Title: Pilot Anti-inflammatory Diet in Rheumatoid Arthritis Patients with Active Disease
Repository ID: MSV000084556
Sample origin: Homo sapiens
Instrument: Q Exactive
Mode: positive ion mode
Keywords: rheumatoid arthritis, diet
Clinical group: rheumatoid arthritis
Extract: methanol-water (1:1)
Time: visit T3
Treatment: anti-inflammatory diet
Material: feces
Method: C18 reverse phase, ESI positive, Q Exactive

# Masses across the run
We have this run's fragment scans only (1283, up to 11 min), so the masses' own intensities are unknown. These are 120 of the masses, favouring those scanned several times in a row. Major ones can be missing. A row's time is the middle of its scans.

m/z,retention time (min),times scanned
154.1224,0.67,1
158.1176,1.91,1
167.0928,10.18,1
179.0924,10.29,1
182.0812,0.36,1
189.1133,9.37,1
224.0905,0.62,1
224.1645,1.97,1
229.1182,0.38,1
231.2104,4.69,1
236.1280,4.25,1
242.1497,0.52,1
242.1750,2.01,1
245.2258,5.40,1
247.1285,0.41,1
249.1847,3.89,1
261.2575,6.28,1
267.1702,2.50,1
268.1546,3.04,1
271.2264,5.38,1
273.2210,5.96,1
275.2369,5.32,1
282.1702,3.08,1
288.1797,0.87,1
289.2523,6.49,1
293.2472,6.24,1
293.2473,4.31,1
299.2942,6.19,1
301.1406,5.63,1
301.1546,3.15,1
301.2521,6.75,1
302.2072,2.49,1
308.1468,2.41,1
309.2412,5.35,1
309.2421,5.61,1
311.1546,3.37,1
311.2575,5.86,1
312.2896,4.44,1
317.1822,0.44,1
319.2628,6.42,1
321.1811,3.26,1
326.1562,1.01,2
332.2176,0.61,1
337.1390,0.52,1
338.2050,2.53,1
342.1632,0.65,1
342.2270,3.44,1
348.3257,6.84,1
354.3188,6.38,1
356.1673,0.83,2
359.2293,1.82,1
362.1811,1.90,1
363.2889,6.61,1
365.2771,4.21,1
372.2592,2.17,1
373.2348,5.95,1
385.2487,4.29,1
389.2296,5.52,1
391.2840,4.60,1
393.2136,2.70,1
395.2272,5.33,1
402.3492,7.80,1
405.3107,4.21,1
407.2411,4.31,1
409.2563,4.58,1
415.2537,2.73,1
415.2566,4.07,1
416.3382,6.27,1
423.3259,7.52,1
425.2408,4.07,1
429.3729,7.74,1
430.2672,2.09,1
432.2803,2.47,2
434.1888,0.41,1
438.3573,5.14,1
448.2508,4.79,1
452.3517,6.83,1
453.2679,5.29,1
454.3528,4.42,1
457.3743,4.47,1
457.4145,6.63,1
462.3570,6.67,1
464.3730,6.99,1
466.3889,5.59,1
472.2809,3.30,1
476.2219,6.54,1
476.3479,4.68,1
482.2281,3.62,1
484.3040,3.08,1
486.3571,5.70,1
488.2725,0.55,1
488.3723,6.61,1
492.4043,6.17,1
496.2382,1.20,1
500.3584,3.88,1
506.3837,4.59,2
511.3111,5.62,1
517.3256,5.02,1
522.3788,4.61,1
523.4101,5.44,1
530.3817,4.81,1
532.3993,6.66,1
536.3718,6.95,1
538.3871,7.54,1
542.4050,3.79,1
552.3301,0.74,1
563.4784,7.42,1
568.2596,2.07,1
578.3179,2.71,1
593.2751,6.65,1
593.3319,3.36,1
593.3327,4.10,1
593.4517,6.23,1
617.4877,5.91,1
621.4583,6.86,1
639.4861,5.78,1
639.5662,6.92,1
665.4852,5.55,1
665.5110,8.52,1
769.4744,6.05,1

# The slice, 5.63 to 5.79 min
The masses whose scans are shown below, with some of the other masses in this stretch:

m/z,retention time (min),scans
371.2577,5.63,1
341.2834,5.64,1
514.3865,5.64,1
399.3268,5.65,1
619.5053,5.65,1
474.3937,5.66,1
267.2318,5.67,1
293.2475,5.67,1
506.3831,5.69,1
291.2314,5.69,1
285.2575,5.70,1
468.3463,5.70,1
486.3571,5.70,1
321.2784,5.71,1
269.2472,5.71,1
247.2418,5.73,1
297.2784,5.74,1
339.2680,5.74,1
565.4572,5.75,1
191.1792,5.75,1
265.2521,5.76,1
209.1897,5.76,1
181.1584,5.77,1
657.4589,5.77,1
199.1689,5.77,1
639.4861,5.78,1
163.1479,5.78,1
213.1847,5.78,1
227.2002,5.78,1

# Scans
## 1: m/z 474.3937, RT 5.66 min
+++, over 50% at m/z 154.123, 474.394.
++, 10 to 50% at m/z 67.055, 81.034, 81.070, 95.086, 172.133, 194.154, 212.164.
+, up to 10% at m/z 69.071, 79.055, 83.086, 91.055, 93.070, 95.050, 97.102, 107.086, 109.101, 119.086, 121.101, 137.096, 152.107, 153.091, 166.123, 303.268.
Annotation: The ion is C30H52NO3+.
Assigned peaks:
- 67.055: C5H7+
- 69.071: C5H9+
- 79.055: C6H7+
- 81.034: C5H5O+
- 81.070: C6H9+
- 83.086: C6H11+
- 91.055: C7H7+
- 93.070: C7H9+
- 95.050: C6H7O+
- 95.086: C7H11+
- 97.102: C7H13+
- 107.086: C8H11+
- 109.101: C8H13+
- 119.086: C9H11+
- 121.101: C9H13+
- 137.096: C9H13O+
- 152.107: C9H14NO+
- 153.091: C9H13O2+
- 154.123: C9H16NO+
- 166.123: C10H16NO+
- 172.133: C9H18NO2+
- 194.154: C12H20NO+
- 212.164: C12H22NO2+
- 303.268: C21H35O+ (C9H17NO2 lost)
- 474.394: C30H52NO3+ (precursor)

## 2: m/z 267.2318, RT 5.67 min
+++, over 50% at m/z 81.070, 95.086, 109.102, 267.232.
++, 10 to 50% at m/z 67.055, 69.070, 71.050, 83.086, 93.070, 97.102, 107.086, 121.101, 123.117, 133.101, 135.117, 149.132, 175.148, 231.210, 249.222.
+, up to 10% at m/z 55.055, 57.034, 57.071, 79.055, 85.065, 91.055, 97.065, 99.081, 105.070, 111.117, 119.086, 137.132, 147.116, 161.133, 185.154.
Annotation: The ion is C17H31O2+.
Assigned peaks:
- 55.055: C4H7+
- 57.034: C3H5O+
- 57.071: C4H9+
- 67.055: C5H7+
- 69.070: C5H9+ (C12H22O2 lost)
- 71.050: C4H7O+ (C13H24O lost)
- 79.055: C6H7+ (C11H24O2 lost)
- 81.070: C6H9+ (C11H22O2 lost)
- 83.086: C6H11+ (C11H20O2 lost)
- 85.065: C5H9O+ (C12H22O lost)
- 91.055: C7H7+
- 93.070: C7H9+ (C10H22O2 lost)
- 95.086: C7H11+ (C10H20O2 lost)
- 97.065: C6H9O+ (C11H22O lost)
- 97.102: C7H13+ (C10H18O2 lost)
- 99.081: C6H11O+ (C11H20O lost)
- 105.070: C8H9+
- 107.086: C8H11+ (C9H20O2 lost)
- 109.102: C8H13+ (C9H18O2 lost)
- 111.117: C8H15+ (C9H16O2 lost)
- 119.086: C9H11+
- 121.101: C9H13+ (C8H18O2 lost)
- 123.117: C9H15+ (C8H16O2 lost)
- 133.101: C10H13+
- 135.117: C10H15+ (C7H16O2 lost)
- 137.132: C10H17+ (C7H14O2 lost)
- 149.132: C11H17+ (C6H14O2 lost)
- 185.154: C11H21O2+ (C6H10 lost)
- 231.210: C17H27+ (2 H2O lost)
- 249.222: C17H29O+ (H2O lost)
- 267.232: C17H31O2+ (precursor)

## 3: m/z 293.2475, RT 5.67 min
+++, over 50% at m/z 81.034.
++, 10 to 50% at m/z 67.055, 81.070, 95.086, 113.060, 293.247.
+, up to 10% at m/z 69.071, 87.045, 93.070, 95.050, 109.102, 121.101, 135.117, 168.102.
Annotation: The ion is C19H33O2+.
Assigned peaks:
- 67.055: C5H7+
- 69.071: C5H9+
- 81.034: C5H5O+
- 81.070: C6H9+
- 87.045: C4H7O2+
- 93.070: C7H9+
- 95.050: C6H7O+ (C13H26O lost)
- 95.086: C7H11+ (C12H22O2 lost)
- 109.102: C8H13+ (C11H20O2 lost)
- 113.060: C6H9O2+ (C13H24 lost)
- 121.101: C9H13+ (C10H20O2 lost)
- 135.117: C10H15+ (C9H18O2 lost)
- 293.247: C19H33O2+ (precursor)

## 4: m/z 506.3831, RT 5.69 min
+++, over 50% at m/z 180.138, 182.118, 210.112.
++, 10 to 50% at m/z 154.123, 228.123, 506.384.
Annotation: The ion is C30H52NO5+. Class: Carboxylic acids and derivatives.
Assigned peaks:
- 154.123: C9H16NO+
- 180.138: C11H18NO+
- 182.118: C10H16NO2+
- 210.112: C11H16NO3+
- 228.123: C11H18NO4+
- 506.384: C30H52NO5+ (precursor)

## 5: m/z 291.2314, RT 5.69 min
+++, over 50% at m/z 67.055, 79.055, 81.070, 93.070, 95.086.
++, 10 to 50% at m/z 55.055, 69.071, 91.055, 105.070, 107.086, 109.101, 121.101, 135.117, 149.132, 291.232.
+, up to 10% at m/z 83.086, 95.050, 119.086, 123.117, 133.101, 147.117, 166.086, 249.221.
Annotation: The ion is C19H31O2+.
Assigned peaks:
- 55.055: C4H7+
- 67.055: C5H7+
- 69.071: C5H9+
- 79.055: C6H7+
- 81.070: C6H9+
- 83.086: C6H11+
- 91.055: C7H7+
- 93.070: C7H9+ (C12H22O2 lost)
- 95.050: C6H7O+ (C13H24O lost)
- 95.086: C7H11+ (C12H20O2 lost)
- 105.070: C8H9+ (C11H22O2 lost)
- 107.086: C8H11+ (C11H20O2 lost)
- 109.101: C8H13+ (C11H18O2 lost)
- 119.086: C9H11+ (C10H20O2 lost)
- 121.101: C9H13+ (C10H18O2 lost)
- 123.117: C9H15+ (C10H16O2 lost)
- 133.101: C10H13+ (C9H18O2 lost)
- 135.117: C10H15+ (C9H16O2 lost)
- 147.117: C11H15+ (C8H16O2 lost)
- 149.132: C11H17+ (C8H14O2 lost)
- 249.221: C17H29O+ (C2H2O lost)
- 291.232: C19H31O2+ (precursor)

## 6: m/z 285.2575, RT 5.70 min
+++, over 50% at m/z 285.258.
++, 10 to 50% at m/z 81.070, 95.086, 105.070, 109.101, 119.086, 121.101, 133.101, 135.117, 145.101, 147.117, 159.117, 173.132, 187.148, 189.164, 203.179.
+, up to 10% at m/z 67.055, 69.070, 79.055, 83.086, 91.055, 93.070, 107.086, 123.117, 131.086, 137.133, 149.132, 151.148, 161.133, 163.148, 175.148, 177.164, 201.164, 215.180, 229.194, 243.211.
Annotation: The ion is C21H33+.
Assigned peaks:
- 67.055: C5H7+
- 69.070: C5H9+
- 79.055: C6H7+
- 81.070: C6H9+
- 83.086: C6H11+
- 91.055: C7H7+ (C14H26 lost)
- 93.070: C7H9+ (C14H24 lost)
- 95.086: C7H11+ (C14H22 lost)
- 105.070: C8H9+ (C13H24 lost)
- 107.086: C8H11+ (C13H22 lost)
- 109.101: C8H13+ (C13H20 lost)
- 119.086: C9H11+ (C12H22 lost)
- 121.101: C9H13+ (C12H20 lost)
- 123.117: C9H15+ (C12H18 lost)
- 131.086: C10H11+ (C11H22 lost)
- 133.101: C10H13+ (C11H20 lost)
- 135.117: C10H15+ (C11H18 lost)
- 137.133: C10H17+ (C11H16 lost)
- 145.101: C11H13+ (C10H20 lost)
- 147.117: C11H15+ (C10H18 lost)
- 149.132: C11H17+ (C10H16 lost)
- 151.148: C11H19+ (C10H14 lost)
- 159.117: C12H15+ (C9H18 lost)
- 161.133: C12H17+ (C9H16 lost)
- 163.148: C12H19+ (C9H14 lost)
- 173.132: C13H17+ (C8H16 lost)
- 175.148: C13H19+ (C8H14 lost)
- 177.164: C13H21+ (C8H12 lost)
- 187.148: C14H19+ (C7H14 lost)
- 189.164: C14H21+ (C7H12 lost)
- 201.164: C15H21+ (C6H12 lost)
- 203.179: C15H23+ (C6H10 lost)
- 215.180: C16H23+ (C5H10 lost)
- 243.211: C18H27+ (C3H6 lost)
- 285.258: C21H33+ (precursor)

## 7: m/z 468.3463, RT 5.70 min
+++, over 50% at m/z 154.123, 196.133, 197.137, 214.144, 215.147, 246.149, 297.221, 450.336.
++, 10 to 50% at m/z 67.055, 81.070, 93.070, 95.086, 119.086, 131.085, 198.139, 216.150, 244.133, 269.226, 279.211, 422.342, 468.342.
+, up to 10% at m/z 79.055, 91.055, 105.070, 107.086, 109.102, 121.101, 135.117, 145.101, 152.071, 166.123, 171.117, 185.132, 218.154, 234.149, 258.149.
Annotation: Best ion formula, uncertain: C30H46NO3+.
Assigned peaks:
- 67.055: C5H7+
- 79.055: C6H7+
- 81.070: C6H9+
- 91.055: C7H7+
- 93.070: C7H9+
- 95.086: C7H11+
- 105.070: C8H9+
- 107.086: C8H11+
- 109.102: C8H13+
- 119.086: C9H11+
- 121.101: C9H13+
- 131.085: C10H11+
- 135.117: C10H15+
- 145.101: C11H13+
- 152.071: C8H10NO2+
- 154.123: C9H16NO+
- 166.123: C10H16NO+
- 171.117: C13H15+
- 185.132: C14H17+
- 196.133: C11H18NO2+
- 214.144: C11H20NO3+
- 218.154: C14H20NO+
- 234.149: C14H20NO2+
- 244.133: C15H18NO2+
- 246.149: C15H20NO2+
- 258.149: C16H20NO2+
- 269.226: C20H29+ (C10H17NO3 lost)
- 279.211: C21H27+ (C9H19NO3 lost)
- 297.221: C21H29O+ (C9H17NO2 lost)
- 422.342: C29H44NO+ (CH2O2 lost)
- 450.336: C30H44NO2+ (H2O lost)
- 468.342: C30H46NO3+ (precursor)

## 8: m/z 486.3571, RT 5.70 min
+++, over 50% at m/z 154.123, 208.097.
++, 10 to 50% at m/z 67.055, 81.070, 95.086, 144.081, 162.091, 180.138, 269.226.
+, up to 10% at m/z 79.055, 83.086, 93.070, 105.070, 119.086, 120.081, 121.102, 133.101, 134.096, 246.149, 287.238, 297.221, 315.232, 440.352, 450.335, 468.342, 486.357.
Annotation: The ion is C30H48NO4+.
Assigned peaks:
- 67.055: C5H7+
- 79.055: C6H7+
- 81.070: C6H9+
- 83.086: C6H11+
- 93.070: C7H9+
- 95.086: C7H11+
- 105.070: C8H9+
- 119.086: C9H11+
- 120.081: C8H10N+
- 121.102: C9H13+
- 133.101: C10H13+
- 134.096: C9H12N+
- 144.081: C10H10N+
- 154.123: C9H16NO+
- 162.091: C10H12NO+
- 180.138: C11H18NO+
- 208.097: C11H14NO3+
- 246.149: C15H20NO2+
- 269.226: C20H29+
- 287.238: C20H31O+ (C10H17NO3 lost)
- 297.221: C21H29O+ (C9H19NO3 lost)
- 315.232: C21H31O2+ (C9H17NO2 lost)
- 440.352: C29H46NO2+ (CH2O2 lost)
- 486.357: C30H48NO4+ (precursor)

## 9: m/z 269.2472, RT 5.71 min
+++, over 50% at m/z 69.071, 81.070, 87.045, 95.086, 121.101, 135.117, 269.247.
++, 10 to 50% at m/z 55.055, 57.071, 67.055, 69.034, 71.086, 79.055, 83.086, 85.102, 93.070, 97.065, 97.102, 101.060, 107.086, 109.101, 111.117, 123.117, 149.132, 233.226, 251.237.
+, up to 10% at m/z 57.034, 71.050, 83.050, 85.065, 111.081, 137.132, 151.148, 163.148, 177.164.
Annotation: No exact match. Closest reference: FA 16:1 ([M+H]+ 255.2319), shifted by +14.0157 (+CH2). So [M+H]+ of C17H32O2. Reads as one more CH2 (methylated form or homolog). The link is tentative.
Assigned peaks:
- 55.055: C4H7+
- 57.034: C3H5O+
- 57.071: C4H9+
- 67.055: C5H7+
- 69.071: C5H9+
- 71.050: C4H7O+ (C13H26O lost)
- 71.086: C5H11+ (C12H22O2 lost)
- 79.055: C6H7+
- 81.070: C6H9+ (C11H24O2 lost)
- 83.050: C5H7O+ (C12H26O lost)
- 83.086: C6H11+ (C11H22O2 lost)
- 85.065: C5H9O+ (C12H24O lost)
- 85.102: C6H13+ (C11H20O2 lost)
- 93.070: C7H9+
- 95.086: C7H11+ (C10H22O2 lost)
- 97.065: C6H9O+ (C11H24O lost)
- 97.102: C7H13+ (C10H20O2 lost)
- 107.086: C8H11+
- 109.101: C8H13+ (C9H20O2 lost)
- 111.081: C7H11O+ (C10H22O lost)
- 111.117: C8H15+ (C9H18O2 lost)
- 121.101: C9H13+
- 123.117: C9H15+ (C8H18O2 lost)
- 135.117: C10H15+
- 137.132: C10H17+ (C7H16O2 lost)
- 151.148: C11H19+ (C6H14O2 lost)
- 233.226: C17H29+ (2 H2O lost)
- 251.237: C17H31O+ (H2O lost)
- 269.247: C17H33O2+ (precursor)

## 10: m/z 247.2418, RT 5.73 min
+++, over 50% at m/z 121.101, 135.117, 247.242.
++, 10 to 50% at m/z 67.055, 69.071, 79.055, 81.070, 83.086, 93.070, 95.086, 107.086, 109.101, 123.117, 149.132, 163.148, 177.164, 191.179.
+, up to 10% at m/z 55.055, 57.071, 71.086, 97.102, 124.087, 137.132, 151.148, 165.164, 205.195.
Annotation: The ion is C18H31+.
Assigned peaks:
- 55.055: C4H7+ (C14H24 lost)
- 57.071: C4H9+ (C14H22 lost)
- 67.055: C5H7+ (C13H24 lost)
- 69.071: C5H9+ (C13H22 lost)
- 71.086: C5H11+ (C13H20 lost)
- 79.055: C6H7+ (C12H24 lost)
- 81.070: C6H9+ (C12H22 lost)
- 83.086: C6H11+ (C12H20 lost)
- 93.070: C7H9+ (C11H22 lost)
- 95.086: C7H11+ (C11H20 lost)
- 97.102: C7H13+ (C11H18 lost)
- 107.086: C8H11+ (C10H20 lost)
- 109.101: C8H13+ (C10H18 lost)
- 121.101: C9H13+ (C9H18 lost)
- 123.117: C9H15+ (C9H16 lost)
- 135.117: C10H15+ (C8H16 lost)
- 137.132: C10H17+ (C8H14 lost)
- 149.132: C11H17+ (C7H14 lost)
- 151.148: C11H19+ (C7H12 lost)
- 163.148: C12H19+ (C6H12 lost)
- 165.164: C12H21+ (C6H10 lost)
- 177.164: C13H21+ (C5H10 lost)
- 191.179: C14H23+ (C4H8 lost)
- 205.195: C15H25+ (C3H6 lost)
- 247.242: C18H31+ (precursor)

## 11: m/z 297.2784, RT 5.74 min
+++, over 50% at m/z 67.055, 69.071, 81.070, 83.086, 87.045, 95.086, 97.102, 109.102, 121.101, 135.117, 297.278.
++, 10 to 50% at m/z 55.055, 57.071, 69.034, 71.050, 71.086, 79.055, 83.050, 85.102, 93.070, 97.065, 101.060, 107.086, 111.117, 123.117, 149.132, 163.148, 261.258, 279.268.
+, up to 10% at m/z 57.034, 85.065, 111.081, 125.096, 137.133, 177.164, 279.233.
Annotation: Likely formula C19H36O2 ([M+H]+, ion C19H37O2+).
Assigned peaks:
- 55.055: C4H7+
- 57.034: C3H5O+
- 57.071: C4H9+
- 67.055: C5H7+
- 69.034: C4H5O+
- 69.071: C5H9+
- 71.050: C4H7O+
- 71.086: C5H11+
- 79.055: C6H7+
- 81.070: C6H9+
- 83.050: C5H7O+
- 83.086: C6H11+
- 85.065: C5H9O+
- 85.102: C6H13+
- 87.045: C4H7O2+
- 93.070: C7H9+
- 95.086: C7H11+
- 97.065: C6H9O+
- 97.102: C7H13+
- 101.060: C5H9O2+ (C14H28 lost)
- 107.086: C8H11+
- 109.102: C8H13+ (C11H24O2 lost)
- 111.081: C7H11O+ (C12H26O lost)
- 111.117: C8H15+ (C11H22O2 lost)
- 121.101: C9H13+
- 123.117: C9H15+ (C10H22O2 lost)
- 125.096: C8H13O+ (C11H24O lost)
- 135.117: C10H15+
- 137.133: C10H17+ (C9H20O2 lost)
- 149.132: C11H17+
- 163.148: C12H19+
- 261.258: C19H33+ (2 H2O lost)
- 279.268: C19H35O+ (H2O lost)
- 297.278: C19H37O2+ (precursor)

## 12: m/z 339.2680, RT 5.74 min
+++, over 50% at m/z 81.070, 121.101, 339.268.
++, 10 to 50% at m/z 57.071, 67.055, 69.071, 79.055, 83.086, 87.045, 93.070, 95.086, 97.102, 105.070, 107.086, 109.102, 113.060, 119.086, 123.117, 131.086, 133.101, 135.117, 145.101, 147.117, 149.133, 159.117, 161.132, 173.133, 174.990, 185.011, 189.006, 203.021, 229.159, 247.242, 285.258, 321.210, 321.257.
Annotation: The ion is C24H35O+.
Assigned peaks:
- 57.071: C4H9+
- 67.055: C5H7+
- 69.071: C5H9+
- 79.055: C6H7+
- 81.070: C6H9+
- 83.086: C6H11+
- 93.070: C7H9+
- 95.086: C7H11+
- 97.102: C7H13+
- 105.070: C8H9+
- 107.086: C8H11+
- 109.102: C8H13+
- 119.086: C9H11+
- 121.101: C9H13+
- 123.117: C9H15+
- 131.086: C10H11+
- 133.101: C10H13+
- 135.117: C10H15+
- 145.101: C11H13+ (C13H22O lost)
- 147.117: C11H15+ (C13H20O lost)
- 149.133: C11H17+ (C13H18O lost)
- 159.117: C12H15+ (C12H20O lost)
- 161.132: C12H17+ (C12H18O lost)
- 173.133: C13H17+ (C11H18O lost)
- 229.159: C16H21O+ (C8H14 lost)
- 247.242: C18H31+ (C6H4O lost)
- 285.258: C21H33+ (C3H2O lost)
- 321.257: C24H33+ (H2O lost)
- 339.268: C24H35O+ (precursor)

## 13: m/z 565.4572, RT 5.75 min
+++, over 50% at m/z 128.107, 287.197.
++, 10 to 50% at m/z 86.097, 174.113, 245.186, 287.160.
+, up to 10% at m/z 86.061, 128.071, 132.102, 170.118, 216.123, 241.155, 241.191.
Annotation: Tentative formulas, best first: C33H61N2O5+ 0.86. Under C33H61N2O5+: fragments: 287.197 C14H27N2O4+, 287.160 C13H23N2O5+, 245.186 C12H25N2O3+, 241.191 C13H25N2O2+, 241.155 C12H21N2O3+, 216.123 C10H18NO4+, 174.113 C8H16NO3+, 170.118 C9H16NO2+, 132.102 C6H14NO2+, 128.107 C7H14NO+, 128.071 C6H10NO2+, 86.097 C5H12N+, 86.061 C4H8NO+.

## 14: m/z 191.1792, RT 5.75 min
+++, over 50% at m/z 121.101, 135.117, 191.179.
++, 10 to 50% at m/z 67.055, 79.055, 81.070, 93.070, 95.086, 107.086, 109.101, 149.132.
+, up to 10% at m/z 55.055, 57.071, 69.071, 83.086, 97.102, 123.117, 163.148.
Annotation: The ion is C14H23+.
Assigned peaks:
- 55.055: C4H7+ (C10H16 lost)
- 57.071: C4H9+ (C10H14 lost)
- 67.055: C5H7+ (C9H16 lost)
- 69.071: C5H9+ (C9H14 lost)
- 79.055: C6H7+ (C8H16 lost)
- 81.070: C6H9+ (C8H14 lost)
- 83.086: C6H11+ (C8H12 lost)
- 93.070: C7H9+ (C7H14 lost)
- 95.086: C7H11+ (C7H12 lost)
- 97.102: C7H13+ (C7H10 lost)
- 107.086: C8H11+ (C6H12 lost)
- 109.101: C8H13+ (C6H10 lost)
- 121.101: C9H13+ (C5H10 lost)
- 123.117: C9H15+ (C5H8 lost)
- 135.117: C10H15+ (C4H8 lost)
- 149.132: C11H17+ (C3H6 lost)
- 163.148: C12H19+ (C2H4 lost)
- 191.179: C14H23+ (precursor)

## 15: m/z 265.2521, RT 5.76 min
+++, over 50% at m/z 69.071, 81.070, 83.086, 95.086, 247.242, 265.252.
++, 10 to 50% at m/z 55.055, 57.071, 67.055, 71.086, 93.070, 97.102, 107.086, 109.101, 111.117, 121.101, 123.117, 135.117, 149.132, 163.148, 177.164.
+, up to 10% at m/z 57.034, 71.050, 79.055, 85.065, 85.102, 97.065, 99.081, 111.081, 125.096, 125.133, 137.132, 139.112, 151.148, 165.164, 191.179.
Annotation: The ion is C18H33O+. Class: Fatty Acyls.
Assigned peaks:
- 55.055: C4H7+
- 57.034: C3H5O+
- 57.071: C4H9+
- 67.055: C5H7+ (C13H26O lost)
- 69.071: C5H9+ (C13H24O lost)
- 71.050: C4H7O+ (C14H26 lost)
- 71.086: C5H11+ (C13H22O lost)
- 79.055: C6H7+ (C12H26O lost)
- 81.070: C6H9+ (C12H24O lost)
- 83.086: C6H11+ (C12H22O lost)
- 85.065: C5H9O+ (C13H24 lost)
- 85.102: C6H13+ (C12H20O lost)
- 93.070: C7H9+ (C11H24O lost)
- 95.086: C7H11+ (C11H22O lost)
- 97.065: C6H9O+ (C12H24 lost)
- 97.102: C7H13+ (C11H20O lost)
- 99.081: C6H11O+ (C12H22 lost)
- 107.086: C8H11+ (C10H22O lost)
- 109.101: C8H13+ (C10H20O lost)
- 111.081: C7H11O+ (C11H22 lost)
- 111.117: C8H15+ (C10H18O lost)
- 121.101: C9H13+ (C9H20O lost)
- 123.117: C9H15+ (C9H18O lost)
- 125.096: C8H13O+ (C10H20 lost)
- 125.133: C9H17+ (C9H16O lost)
- 135.117: C10H15+ (C8H18O lost)
- 137.132: C10H17+ (C8H16O lost)
- 139.112: C9H15O+ (C9H18 lost)
- 149.132: C11H17+ (C7H16O lost)
- 151.148: C11H19+ (C7H14O lost)
- 163.148: C12H19+ (C6H14O lost)
- 165.164: C12H21+ (C6H12O lost)
- 177.164: C13H21+ (C5H12O lost)
- 191.179: C14H23+ (C4H10O lost)
- 247.242: C18H31+ (H2O lost)
- 265.252: C18H33O+ (precursor)

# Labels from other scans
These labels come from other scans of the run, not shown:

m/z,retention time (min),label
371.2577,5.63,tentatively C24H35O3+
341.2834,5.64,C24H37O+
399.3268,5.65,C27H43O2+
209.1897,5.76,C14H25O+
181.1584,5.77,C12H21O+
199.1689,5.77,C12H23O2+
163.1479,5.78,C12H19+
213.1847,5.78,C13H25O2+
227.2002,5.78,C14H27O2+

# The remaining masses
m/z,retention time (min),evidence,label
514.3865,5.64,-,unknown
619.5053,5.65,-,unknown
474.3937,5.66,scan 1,C30H52NO3+
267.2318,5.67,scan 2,C17H31O2+
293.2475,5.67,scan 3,C19H33O2+
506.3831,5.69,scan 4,C30H52NO5+
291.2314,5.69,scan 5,C19H31O2+
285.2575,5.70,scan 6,C21H33+
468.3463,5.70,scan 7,tentatively C30H46NO3+
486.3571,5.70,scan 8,C30H48NO4+
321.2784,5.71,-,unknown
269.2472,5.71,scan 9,probably C17H32O2 [M+H]+
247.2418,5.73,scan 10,C18H31+
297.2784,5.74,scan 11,probably C19H36O2 [M+H]+
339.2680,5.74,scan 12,C24H35O+
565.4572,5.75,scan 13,unknown
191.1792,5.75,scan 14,C14H23+
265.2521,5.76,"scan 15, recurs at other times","C18H33O+ (perhaps background, or a peak's tail)"
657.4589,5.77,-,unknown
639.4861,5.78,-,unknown